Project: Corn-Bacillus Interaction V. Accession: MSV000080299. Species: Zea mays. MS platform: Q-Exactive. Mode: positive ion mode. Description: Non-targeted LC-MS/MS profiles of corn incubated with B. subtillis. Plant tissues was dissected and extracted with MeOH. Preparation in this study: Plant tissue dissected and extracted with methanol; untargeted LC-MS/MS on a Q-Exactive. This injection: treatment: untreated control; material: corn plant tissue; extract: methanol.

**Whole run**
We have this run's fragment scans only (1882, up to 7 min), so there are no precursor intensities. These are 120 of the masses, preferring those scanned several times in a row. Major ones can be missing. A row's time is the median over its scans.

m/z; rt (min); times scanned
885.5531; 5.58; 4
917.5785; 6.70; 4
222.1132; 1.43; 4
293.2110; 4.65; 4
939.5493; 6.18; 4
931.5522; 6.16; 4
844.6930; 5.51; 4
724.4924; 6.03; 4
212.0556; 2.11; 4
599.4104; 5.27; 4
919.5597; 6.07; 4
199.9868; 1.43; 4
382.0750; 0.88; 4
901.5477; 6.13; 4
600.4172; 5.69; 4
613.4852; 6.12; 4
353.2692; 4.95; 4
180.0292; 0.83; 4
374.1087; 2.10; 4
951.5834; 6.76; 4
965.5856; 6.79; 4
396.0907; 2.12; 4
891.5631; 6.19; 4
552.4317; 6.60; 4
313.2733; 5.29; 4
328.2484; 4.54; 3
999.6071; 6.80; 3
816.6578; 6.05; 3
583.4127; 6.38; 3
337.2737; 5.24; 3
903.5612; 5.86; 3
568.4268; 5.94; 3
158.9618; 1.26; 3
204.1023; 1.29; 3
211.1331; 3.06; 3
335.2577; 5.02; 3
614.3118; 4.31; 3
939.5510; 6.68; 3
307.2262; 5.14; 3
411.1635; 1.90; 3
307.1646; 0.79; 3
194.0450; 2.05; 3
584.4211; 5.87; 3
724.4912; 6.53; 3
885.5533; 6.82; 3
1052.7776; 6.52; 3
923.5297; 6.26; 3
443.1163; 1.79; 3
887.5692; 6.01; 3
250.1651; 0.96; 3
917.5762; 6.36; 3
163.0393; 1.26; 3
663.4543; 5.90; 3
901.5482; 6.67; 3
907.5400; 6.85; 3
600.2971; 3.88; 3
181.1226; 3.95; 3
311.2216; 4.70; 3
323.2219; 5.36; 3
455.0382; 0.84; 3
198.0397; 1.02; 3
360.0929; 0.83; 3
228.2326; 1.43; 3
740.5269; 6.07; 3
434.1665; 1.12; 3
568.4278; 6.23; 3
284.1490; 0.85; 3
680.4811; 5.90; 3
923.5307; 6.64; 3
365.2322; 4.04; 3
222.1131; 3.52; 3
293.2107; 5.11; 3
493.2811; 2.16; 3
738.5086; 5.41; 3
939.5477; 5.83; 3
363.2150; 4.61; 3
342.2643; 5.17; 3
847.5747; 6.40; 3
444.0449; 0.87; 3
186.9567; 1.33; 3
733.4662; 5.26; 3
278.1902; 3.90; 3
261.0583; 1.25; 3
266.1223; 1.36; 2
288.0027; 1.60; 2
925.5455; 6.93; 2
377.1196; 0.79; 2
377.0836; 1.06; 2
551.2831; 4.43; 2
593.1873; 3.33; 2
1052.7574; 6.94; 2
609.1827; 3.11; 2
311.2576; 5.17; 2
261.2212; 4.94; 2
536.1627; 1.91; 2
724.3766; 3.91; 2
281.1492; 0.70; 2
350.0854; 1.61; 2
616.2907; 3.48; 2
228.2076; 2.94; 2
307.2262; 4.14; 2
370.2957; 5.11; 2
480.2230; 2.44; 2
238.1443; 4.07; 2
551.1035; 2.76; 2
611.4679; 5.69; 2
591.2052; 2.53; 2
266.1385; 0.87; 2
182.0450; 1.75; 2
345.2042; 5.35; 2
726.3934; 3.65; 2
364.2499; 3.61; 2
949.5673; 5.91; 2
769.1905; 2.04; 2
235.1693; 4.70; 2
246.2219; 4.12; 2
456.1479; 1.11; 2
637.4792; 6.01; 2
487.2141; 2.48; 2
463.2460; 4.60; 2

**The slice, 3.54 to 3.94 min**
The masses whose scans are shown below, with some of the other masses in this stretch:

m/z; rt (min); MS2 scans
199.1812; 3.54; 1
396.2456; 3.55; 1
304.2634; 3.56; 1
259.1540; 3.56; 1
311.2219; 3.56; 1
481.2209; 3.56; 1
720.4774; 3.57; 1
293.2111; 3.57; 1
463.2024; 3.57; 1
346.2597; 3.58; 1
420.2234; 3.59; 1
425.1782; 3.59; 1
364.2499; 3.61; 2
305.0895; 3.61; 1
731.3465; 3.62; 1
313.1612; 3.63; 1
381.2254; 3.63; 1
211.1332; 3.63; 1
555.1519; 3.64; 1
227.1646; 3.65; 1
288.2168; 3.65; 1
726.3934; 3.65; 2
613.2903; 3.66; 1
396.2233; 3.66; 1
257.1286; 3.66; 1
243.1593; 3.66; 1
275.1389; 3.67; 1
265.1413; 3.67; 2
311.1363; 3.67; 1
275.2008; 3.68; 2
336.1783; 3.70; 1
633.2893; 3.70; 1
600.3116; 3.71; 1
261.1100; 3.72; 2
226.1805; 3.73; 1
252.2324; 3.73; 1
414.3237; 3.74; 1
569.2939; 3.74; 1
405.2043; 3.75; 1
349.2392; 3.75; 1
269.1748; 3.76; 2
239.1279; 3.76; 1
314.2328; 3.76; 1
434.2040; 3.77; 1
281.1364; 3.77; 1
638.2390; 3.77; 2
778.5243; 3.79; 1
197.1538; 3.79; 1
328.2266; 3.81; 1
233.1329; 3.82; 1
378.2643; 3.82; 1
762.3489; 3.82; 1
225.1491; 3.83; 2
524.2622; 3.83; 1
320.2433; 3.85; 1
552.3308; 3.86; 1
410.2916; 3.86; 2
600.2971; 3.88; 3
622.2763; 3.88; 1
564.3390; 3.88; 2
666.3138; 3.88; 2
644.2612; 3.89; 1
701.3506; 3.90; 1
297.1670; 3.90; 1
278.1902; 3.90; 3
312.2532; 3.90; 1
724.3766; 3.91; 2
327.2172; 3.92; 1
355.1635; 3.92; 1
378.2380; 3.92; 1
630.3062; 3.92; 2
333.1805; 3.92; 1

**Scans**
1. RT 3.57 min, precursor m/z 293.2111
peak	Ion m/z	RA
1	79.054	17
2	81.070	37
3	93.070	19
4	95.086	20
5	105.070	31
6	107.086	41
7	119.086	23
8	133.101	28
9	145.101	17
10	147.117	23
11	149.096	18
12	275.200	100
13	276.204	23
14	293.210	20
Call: Composition C18H29O3+; not identified further. (p = 1.00). Likely class: Fatty Acyls.
Peaks:
293.210: C18H29O3+ precursor
275.200: C18H27O2+
149.096: C10H13O+
147.117: C11H15+
145.101: C11H13+
133.101: C10H13+
119.086: C9H11+
107.086: C8H11+
105.070: C8H9+
95.086: C7H11+
93.070: C7H9+
81.070: C6H9+
79.054: C6H7+

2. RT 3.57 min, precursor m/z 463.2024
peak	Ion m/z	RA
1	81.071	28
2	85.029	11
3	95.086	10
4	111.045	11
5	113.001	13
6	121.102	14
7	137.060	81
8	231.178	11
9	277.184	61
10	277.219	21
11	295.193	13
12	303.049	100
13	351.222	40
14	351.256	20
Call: Low-mass fragments fit 95.086 C7H11+, 85.029 C4H5O2+.

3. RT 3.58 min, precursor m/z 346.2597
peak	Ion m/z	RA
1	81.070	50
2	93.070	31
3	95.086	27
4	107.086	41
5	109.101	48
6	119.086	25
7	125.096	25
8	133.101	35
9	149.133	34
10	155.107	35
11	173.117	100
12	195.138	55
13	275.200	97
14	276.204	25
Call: Ion C18H36NO5+, likely [M+NH4]+ of C18H32O5; structure open. (p = 0.98). Likely class: Fatty Acyls.
Peaks:
275.200: C18H27O2+
173.117: C9H17O3+
155.107: C9H15O2+
149.133: C11H17+
133.101: C10H13+
125.096: C8H13O+
119.086: C9H11+
109.101: C8H13+
107.086: C8H11+
95.086: C7H11+
93.070: C7H9+
81.070: C6H9+

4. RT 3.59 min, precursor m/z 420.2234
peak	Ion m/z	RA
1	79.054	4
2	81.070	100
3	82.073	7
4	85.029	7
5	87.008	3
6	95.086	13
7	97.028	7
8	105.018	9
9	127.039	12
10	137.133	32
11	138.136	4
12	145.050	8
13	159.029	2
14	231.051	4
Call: Ion C19H34NO9+, likely [M+NH4]+ of C19H30O9; structure open. (p = 0.98).
Structure candidates for C19H30O9 [M+NH4]+, most likely first:
C=CC(C)(CCC=C(C)C)OC1OC(COC(=O)CC(=O)O)C(O)C(O)C1O (44%)
CC(C)=CCCC(C)=CCOC1OC(COC(=O)CC(=O)O)C(O)C(O)C1O (33%)
other (23%)
Peaks:
231.051: C9H11O7+
145.050: C6H9O4+
137.133: C10H17+
127.039: C6H7O3+
105.018: C3H5O4+
97.028: C5H5O2+
95.086: C7H11+
85.029: C4H5O2+
81.070: C6H9+
79.054: C6H7+

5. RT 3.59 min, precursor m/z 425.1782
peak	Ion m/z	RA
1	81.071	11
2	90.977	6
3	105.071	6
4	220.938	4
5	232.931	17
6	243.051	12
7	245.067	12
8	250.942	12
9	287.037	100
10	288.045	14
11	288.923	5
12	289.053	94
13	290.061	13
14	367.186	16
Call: Comes out with scan 4, and together they fit one molecule, C19H30O9, as [M+NH4]+ there and [M+Na]+ here. Without that clue: Low-mass fragments fit 105.071 C8H9+, 81.071 C6H9+.

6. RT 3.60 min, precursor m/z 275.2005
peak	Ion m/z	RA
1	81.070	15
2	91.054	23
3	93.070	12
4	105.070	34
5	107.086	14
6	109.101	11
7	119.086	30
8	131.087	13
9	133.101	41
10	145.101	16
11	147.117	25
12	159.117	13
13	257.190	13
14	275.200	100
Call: Composition C18H27O2+; not identified further. (p = 1.00).
Peaks:
275.200: C18H27O2+ precursor
257.190: C18H25O+
159.117: C12H15+
147.117: C11H15+
145.101: C11H13+
133.101: C10H13+
119.086: C9H11+
109.101: C8H13+
107.086: C8H11+
105.070: C8H9+
93.070: C7H9+
91.054: C7H7+
81.070: C6H9+

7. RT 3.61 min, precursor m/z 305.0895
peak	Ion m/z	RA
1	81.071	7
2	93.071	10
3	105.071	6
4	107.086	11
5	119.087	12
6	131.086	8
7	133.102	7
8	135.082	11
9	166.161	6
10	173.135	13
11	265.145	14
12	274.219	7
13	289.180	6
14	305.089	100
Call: Tentative composition C16H14N2NaO3+. This scan alone may not settle the call.

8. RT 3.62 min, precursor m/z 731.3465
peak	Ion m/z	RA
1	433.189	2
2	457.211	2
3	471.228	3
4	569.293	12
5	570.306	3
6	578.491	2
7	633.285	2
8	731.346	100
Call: Ion C33H56NaO16+, likely [M+Na]+ of C33H56O16; structure open. Another ion of the same compound would help confirm this. (p = 0.81).
Peaks:
731.346: C33H56NaO16+ precursor
570.306: C29H46O11+•
569.293: C27H46NaO11+

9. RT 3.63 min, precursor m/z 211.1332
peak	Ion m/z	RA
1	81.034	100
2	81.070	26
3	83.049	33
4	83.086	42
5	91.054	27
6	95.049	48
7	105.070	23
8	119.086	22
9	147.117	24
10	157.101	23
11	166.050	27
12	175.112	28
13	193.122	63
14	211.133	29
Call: Composition C12H19O3+; not identified further. (p = 1.00).
Peaks:
211.133: C12H19O3+ precursor
193.122: C12H17O2+
175.112: C12H15O+
157.101: C12H13+
147.117: C11H15+
119.086: C9H11+
105.070: C8H9+
95.049: C6H7O+
91.054: C7H7+
83.086: C6H11+
83.049: C5H7O+
81.070: C6H9+
81.034: C5H5O+

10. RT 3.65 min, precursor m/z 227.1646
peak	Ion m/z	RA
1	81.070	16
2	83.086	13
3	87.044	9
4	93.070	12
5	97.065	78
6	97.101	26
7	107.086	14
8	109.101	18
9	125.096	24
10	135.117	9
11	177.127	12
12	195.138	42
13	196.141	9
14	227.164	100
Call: Composition C13H23O3+; not identified further. (p = 1.00). Likely class: Fatty Acyls.
Peaks:
227.164: C13H23O3+ precursor
195.138: C12H19O2+
177.127: C12H17O+
135.117: C10H15+
125.096: C8H13O+
109.101: C8H13+
107.086: C8H11+
97.101: C7H13+
97.065: C6H9O+
93.070: C7H9+
87.044: C4H7O2+
83.086: C6H11+
81.070: C6H9+

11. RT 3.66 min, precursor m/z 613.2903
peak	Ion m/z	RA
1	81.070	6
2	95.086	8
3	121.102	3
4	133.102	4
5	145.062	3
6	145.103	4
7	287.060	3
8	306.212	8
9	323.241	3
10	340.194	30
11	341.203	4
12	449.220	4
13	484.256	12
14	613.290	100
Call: Low-mass fragments fit 81.070 C6H9+.

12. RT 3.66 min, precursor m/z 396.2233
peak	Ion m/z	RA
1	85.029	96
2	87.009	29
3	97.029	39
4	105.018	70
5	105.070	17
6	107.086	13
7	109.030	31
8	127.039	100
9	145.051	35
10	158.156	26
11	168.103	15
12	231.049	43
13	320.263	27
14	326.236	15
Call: Low-mass fragments fit 127.039 C6H7O3+, 107.086 C8H11+, 105.070 C8H9+, 105.018 C3H5O4+, 87.009 C3H3O3+, 85.029 C4H5O2+.

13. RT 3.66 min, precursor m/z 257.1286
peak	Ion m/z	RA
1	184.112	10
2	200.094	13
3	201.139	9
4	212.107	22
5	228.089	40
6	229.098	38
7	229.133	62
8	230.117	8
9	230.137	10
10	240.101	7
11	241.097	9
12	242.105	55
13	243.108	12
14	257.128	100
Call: Composition C15H17N2O2+; not identified further. (p = 1.00).
Peaks:
257.128: C15H17N2O2+ precursor
242.105: C14H14N2O2+•
241.097: C14H13N2O2+
240.101: C15H14NO2+
230.117: C14H16NO2+
229.133: C14H17N2O+
229.098: C13H13N2O2+
228.089: C13H12N2O2+•
212.107: C14H14NO+
201.139: C13H17N2+
200.094: C12H12N2O+•
184.112: C13H14N+

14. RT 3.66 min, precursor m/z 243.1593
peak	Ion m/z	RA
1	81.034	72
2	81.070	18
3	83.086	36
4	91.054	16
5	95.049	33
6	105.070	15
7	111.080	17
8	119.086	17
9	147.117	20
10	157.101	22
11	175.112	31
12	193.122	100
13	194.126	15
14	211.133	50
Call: Ion C13H23O4+, likely [M+H]+ of C13H22O4; structure open. (p = 0.96).
Peaks:
211.133: C12H19O3+
193.122: C12H17O2+
175.112: C12H15O+
157.101: C12H13+
147.117: C11H15+
119.086: C9H11+
111.080: C7H11O+
105.070: C8H9+
95.049: C6H7O+
91.054: C7H7+
83.086: C6H11+
81.070: C6H9+
81.034: C5H5O+

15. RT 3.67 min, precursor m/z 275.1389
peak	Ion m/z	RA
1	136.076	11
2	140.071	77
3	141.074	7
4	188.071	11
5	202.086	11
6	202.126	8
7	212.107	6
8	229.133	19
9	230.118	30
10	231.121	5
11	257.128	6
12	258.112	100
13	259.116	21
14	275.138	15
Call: Composition C15H19N2O3+; not identified further. (p = 0.98).
Peaks:
275.138: C15H19N2O3+ precursor
258.112: C15H16NO3+
257.128: C15H17N2O2+
230.118: C14H16NO2+
229.133: C14H17N2O+
212.107: C14H14NO+
202.086: C12H12NO2+
188.071: C11H10NO2+
140.071: C7H10NO2+
136.076: C8H10NO+

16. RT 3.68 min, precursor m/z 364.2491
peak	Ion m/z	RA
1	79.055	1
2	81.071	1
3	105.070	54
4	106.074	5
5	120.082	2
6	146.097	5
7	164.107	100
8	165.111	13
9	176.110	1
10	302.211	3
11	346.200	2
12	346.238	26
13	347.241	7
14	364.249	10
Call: Tentative composition C21H34NO4+. (p = 0.65).
Peaks:
364.249: C21H34NO4+ precursor
346.238: C21H32NO3+
164.107: C10H14NO+
146.097: C10H12N+
105.070: C8H9+

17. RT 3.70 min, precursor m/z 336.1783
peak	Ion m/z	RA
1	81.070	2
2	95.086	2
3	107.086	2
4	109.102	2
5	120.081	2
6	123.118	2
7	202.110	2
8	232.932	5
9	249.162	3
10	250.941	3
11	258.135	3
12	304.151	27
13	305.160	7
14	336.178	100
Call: Tentative composition C16H27NNaO5+. (p = 0.62).
Peaks:
336.178: C16H27NNaO5+ precursor
305.160: C15H24NNaO4+•
304.151: C15H23NNaO4+
258.135: C12H20NO5+
123.118: C9H15+
120.081: C8H10N+
107.086: C8H11+
95.086: C7H11+
81.070: C6H9+

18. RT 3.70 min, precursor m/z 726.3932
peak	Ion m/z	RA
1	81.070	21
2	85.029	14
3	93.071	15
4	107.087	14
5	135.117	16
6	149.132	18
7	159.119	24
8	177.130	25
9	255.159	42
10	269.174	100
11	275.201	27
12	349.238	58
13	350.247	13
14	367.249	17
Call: Comes out with scan 8, and the two masses fit one molecule, C33H56O16, as [M+Na]+ there and [M+NH4]+ here. The ion is then C33H60NO16+.
Peaks:
367.249: C21H35O5+
350.247: C24H32NO+
349.238: C21H33O4+
275.201: C18H27O2+
269.174: C15H25O4+
255.159: C14H23O4+
149.132: C11H17+
135.117: C10H15+
93.071: C7H9+
85.029: C4H5O2+
81.070: C6H9+

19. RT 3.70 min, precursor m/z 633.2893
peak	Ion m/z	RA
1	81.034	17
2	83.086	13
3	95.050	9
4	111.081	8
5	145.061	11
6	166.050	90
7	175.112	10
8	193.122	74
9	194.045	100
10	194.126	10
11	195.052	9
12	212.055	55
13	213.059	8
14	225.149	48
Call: Low-mass fragments fit 145.061 C5H9N2O3+, 111.081 C7H11O+, 83.086 C6H11+, 81.034 C5H5O+.

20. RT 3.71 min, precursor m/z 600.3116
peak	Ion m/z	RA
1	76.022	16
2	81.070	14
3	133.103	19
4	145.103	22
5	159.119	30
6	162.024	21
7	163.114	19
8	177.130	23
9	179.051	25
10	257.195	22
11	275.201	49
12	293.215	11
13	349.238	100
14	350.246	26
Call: Low-mass fragments fit 81.070 C6H9+.

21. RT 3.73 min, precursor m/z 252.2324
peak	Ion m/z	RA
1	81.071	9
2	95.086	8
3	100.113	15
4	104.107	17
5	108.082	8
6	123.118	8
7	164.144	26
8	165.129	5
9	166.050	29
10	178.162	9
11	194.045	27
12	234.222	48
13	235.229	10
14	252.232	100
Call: Ion C16H30NO+, likely [M+H]+ of C16H29NO; structure open. (p = 0.74).
Peaks:
252.232: C16H30NO+ precursor
234.222: C16H28N+
164.144: C11H18N+
104.107: C5H14NO+
95.086: C7H11+
81.071: C6H9+

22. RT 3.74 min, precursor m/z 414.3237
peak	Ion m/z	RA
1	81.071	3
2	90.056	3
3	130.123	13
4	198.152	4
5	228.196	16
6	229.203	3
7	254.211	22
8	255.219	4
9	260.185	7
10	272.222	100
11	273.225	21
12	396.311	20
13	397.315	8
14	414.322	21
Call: Tentative composition C23H44NO5+. This scan alone may not settle the call. (p = 0.65).
Peaks:
414.322: C23H44NO5+ precursor
396.311: C23H42NO4+
272.222: C15H30NO3+
260.185: C13H26NO4+
254.211: C15H28NO2+
228.196: C13H26NO2+
130.123: C7H16NO+

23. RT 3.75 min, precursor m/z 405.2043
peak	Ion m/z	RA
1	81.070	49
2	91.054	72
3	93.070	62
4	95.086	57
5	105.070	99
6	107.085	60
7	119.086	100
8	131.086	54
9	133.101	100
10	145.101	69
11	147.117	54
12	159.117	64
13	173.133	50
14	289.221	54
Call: Best formula C21H34O5 as [M+K]+; not identified further.
Peaks:
173.133: C13H17+
159.117: C12H15+
147.117: C11H15+
145.101: C11H13+
133.101: C10H13+
131.086: C10H11+
119.086: C9H11+
107.085: C8H11+
105.070: C8H9+
95.086: C7H11+
93.070: C7H9+
91.054: C7H7+
81.070: C6H9+

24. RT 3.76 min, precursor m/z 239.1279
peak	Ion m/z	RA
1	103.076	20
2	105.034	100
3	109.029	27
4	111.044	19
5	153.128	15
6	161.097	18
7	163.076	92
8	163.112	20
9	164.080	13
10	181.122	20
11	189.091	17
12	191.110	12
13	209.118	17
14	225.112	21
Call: Ion C13H19O4+, likely [M+H]+ of C13H18O4; structure open. (p = 0.95).
Peaks:
225.112: C12H17O4+
209.118: C12H17O3+
189.091: C12H13O2+
181.122: C11H17O2+
163.112: C11H15O+
163.076: C10H11O2+
161.097: C11H13O+
153.128: C10H17O+
111.044: C6H7O2+
109.029: C6H5O2+
105.034: C7H5O+
103.076: C5H11O2+

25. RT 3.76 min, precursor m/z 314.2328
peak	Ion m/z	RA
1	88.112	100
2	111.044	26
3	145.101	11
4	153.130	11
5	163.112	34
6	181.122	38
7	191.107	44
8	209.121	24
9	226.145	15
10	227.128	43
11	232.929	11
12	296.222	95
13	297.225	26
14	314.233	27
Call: Tentative composition C17H32NO4+. (p = 0.81).
Peaks:
314.233: C17H32NO4+ precursor
296.222: C17H30NO3+
227.128: C12H19O4+
226.145: C12H20NO3+
181.122: C11H17O2+
163.112: C11H15O+
145.101: C11H13+
111.044: C6H7O2+
88.112: C5H14N+

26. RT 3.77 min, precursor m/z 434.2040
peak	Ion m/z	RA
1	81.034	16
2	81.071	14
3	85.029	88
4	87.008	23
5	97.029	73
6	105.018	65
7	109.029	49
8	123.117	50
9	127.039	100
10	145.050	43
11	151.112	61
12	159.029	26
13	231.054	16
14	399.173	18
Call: Ion C19H32NO10+, likely [M+NH4]+ of C19H28O10; structure open. (p = 0.99).
Peaks:
231.054: C12H9NO4+•
159.029: C6H7O5+
151.112: C10H15O+
145.050: C6H9O4+
127.039: C6H7O3+
123.117: C9H15+
109.029: C6H5O2+
105.018: C3H5O4+
97.029: C5H5O2+
87.008: C3H3O3+
85.029: C4H5O2+
81.071: C6H9+
81.034: C5H5O+

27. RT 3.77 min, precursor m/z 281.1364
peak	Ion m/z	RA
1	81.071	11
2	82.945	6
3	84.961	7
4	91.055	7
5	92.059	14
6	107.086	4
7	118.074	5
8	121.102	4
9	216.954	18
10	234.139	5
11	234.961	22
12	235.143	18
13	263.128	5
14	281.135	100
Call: Tentative composition C13H22NaO5+. This scan alone may not settle the call.

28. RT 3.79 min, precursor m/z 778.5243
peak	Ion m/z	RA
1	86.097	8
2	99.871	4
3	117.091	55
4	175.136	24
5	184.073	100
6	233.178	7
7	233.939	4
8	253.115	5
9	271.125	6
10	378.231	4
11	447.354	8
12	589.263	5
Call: Low-mass fragments fit 117.091 C6H13O2+, 86.097 C5H12N+.

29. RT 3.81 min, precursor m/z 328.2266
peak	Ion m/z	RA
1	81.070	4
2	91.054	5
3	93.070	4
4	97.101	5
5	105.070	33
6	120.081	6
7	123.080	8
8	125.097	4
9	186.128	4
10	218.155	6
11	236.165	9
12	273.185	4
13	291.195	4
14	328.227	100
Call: Candidate ion formulas, none certain: C21H30NO2+, score 0.88. If right, neutral C21H29NO2, [M+H]+. Under C21H30NO2+: fragment formulas: 273.185 C18H25O2+, 236.165 C14H22NO2+, 218.155 C14H20NO+, 186.128 C13H16N+, 125.097 C8H13O+, 123.080 C8H11O+, 120.081 C8H10N+, 105.070 C8H9+, 97.101 C7H13+, 93.070 C7H9+, 91.054 C7H7+, 81.070 C6H9+.

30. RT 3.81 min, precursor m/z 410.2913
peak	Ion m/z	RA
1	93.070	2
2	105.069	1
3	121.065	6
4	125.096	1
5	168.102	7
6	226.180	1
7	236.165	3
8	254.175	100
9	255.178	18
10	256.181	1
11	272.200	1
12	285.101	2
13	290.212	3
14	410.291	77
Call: Tentative composition C23H40NO5+. This scan alone may not settle the call. (p = 0.72).
Peaks:
410.291: C23H40NO5+ precursor
254.175: C14H24NO3+
168.102: C9H14NO2+
121.065: C8H9O+

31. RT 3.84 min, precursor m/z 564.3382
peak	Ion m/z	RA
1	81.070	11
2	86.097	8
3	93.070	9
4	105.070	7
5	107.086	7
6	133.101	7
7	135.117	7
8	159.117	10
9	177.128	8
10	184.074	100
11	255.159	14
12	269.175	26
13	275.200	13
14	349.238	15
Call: Low-mass fragments fit 159.117 C12H15+, 135.117 C10H15+, 133.101 C10H13+, 107.086 C8H11+, 105.070 C8H9+, 93.070 C7H9+, 86.097 C5H12N+, 81.070 C6H9+.

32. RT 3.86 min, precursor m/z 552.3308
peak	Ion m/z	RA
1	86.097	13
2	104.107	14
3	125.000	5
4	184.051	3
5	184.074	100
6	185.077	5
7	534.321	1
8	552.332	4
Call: Tentatively the lipid LPC 18:2;O2 (C26H50NO9P, [M+H]+). (p = 0.90).
Peaks:
552.332: C26H51NO9P+ precursor
184.074: C5H15NO4P+
125.000: C2H6O4P+
104.107: C5H14NO+
86.097: C5H12N+

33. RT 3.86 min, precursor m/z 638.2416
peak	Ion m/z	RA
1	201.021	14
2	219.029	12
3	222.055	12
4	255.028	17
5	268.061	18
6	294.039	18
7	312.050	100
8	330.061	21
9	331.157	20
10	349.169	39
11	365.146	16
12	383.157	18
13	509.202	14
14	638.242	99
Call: Candidate ion formulas, none certain: C28H41NNaO14+, score 0.15.

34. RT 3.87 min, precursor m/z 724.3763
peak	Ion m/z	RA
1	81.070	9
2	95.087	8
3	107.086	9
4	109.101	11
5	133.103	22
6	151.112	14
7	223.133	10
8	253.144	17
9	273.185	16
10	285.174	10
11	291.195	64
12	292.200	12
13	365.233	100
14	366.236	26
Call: Ion C33H58NO16+, likely [M+NH4]+ of C33H54O16; structure open. Another ion of the same compound would help confirm this. (p = 0.73).
Peaks:
365.233: C21H33O5+
291.195: C18H27O3+
273.185: C18H25O2+
253.144: C14H21O4+
223.133: C13H19O3+
151.112: C10H15O+
109.101: C8H13+
107.086: C8H11+
95.087: C7H11+
81.070: C6H9+

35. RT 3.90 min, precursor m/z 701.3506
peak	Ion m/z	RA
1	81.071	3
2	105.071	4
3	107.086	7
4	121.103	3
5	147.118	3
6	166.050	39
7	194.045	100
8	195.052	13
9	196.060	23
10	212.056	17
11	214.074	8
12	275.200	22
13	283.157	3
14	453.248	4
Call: Candidate ion formulas, none certain: C40H47F2N4O5+, score 0.53. If right, neutral C40H46F2N4O5, [M+H]+. Under C40H47F2N4O5+: assigned ions: 275.200 C18H27O2+, 212.056 C9H10NO5+, 196.060 C9H10NO4+, 194.045 C9H8NO4+, 166.050 C8H8NO3+.

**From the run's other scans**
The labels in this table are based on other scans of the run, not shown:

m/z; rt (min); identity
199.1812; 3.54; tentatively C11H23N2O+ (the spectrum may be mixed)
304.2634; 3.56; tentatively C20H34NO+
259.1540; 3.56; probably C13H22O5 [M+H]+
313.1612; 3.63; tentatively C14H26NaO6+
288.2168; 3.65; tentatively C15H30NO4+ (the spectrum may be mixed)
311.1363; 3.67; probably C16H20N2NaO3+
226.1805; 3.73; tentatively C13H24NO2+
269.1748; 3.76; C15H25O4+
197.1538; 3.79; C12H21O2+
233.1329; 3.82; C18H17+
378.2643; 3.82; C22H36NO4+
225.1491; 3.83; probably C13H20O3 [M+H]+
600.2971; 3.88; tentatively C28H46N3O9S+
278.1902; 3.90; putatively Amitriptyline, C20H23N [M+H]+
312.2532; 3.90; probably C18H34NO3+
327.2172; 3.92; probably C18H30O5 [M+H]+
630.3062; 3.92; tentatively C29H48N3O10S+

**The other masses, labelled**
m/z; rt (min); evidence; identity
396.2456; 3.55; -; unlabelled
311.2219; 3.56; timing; probably [M+H-H2O]+ of the molecule that gives 346.2597 (C18H32O5)
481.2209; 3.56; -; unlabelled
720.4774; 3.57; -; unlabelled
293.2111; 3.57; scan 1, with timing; probably [M+H-2H2O]+ of the molecule that gives 346.2597 (C18H32O5)
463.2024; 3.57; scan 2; unlabelled
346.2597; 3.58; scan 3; probably C18H32O5 [M+NH4]+
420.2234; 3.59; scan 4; probably C19H30O9 [M+NH4]+
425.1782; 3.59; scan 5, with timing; probably [M+Na]+ of the molecule that gives 420.2234 (C19H30O9)
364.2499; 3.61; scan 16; tentatively C21H34NO4+
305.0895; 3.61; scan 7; tentatively C16H14N2NaO3+
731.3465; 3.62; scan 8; probably C33H56O16 [M+Na]+
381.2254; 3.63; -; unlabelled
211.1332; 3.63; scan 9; C12H19O3+
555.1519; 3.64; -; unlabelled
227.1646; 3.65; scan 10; C13H23O3+
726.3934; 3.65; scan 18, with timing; probably [M+NH4]+ of the molecule that gives 731.3465 (C33H56O16)
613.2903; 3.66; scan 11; unlabelled
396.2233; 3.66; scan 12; unlabelled
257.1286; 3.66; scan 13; C15H17N2O2+
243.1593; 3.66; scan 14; probably C13H22O4 [M+H]+
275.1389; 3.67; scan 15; C15H19N2O3+
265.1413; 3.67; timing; probably [M+Na]+ of the molecule that gives 243.1593 (C13H22O4)
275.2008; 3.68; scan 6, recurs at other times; C18H27O2+ (perhaps background, or a peak's tail)
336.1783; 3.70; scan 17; tentatively C16H27NNaO5+
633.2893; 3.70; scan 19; unlabelled
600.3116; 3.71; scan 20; unlabelled
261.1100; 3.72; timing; probably [M+Na]+ of the molecule that gives 239.1279 (C13H18O4)
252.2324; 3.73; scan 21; probably C16H29NO [M+H]+
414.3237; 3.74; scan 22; tentatively C23H44NO5+
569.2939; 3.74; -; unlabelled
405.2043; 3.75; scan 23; probably C21H34O5 [M+K]+
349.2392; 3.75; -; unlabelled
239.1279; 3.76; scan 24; probably C13H18O4 [M+H]+
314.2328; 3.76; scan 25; tentatively C17H32NO4+
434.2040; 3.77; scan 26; probably C19H28O10 [M+NH4]+
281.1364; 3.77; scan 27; tentatively C13H22NaO5+
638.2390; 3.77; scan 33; unlabelled
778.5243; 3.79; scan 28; unlabelled
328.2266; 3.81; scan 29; unlabelled
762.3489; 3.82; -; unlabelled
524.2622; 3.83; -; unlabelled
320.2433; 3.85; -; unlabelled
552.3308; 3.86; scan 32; tentatively LPC 18:2;O2, C26H50NO9P [M+H]+
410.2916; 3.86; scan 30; tentatively C23H40NO5+
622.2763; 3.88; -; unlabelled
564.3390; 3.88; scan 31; unlabelled
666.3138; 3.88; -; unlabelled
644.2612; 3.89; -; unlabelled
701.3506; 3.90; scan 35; unlabelled
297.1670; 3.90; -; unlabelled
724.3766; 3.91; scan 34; probably C33H54O16 [M+NH4]+
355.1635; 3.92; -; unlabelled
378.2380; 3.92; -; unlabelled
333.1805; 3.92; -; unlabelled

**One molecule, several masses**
- At 3.58 min, 3 masses probably come from one molecule, C18H32O5: 346.2597 [M+NH4]+, 311.2219 [M+H-H2O]+ and 293.2111 [M+H-2H2O]+.
- At 3.59 min, 2 masses probably come from one molecule, C19H30O9: 420.2234 [M+NH4]+ and 425.1782 [M+Na]+.
- At 3.62 min, 2 masses probably come from one molecule, C33H56O16: 731.3465 [M+Na]+ and 726.3934 [M+NH4]+.
- At 3.66 min, 2 masses probably come from one molecule, C13H22O4: 243.1593 [M+H]+ and 265.1413 [M+Na]+.
- At 3.76 min, 2 masses probably come from one molecule, C13H18O4: 239.1279 [M+H]+ and 261.1100 [M+Na]+.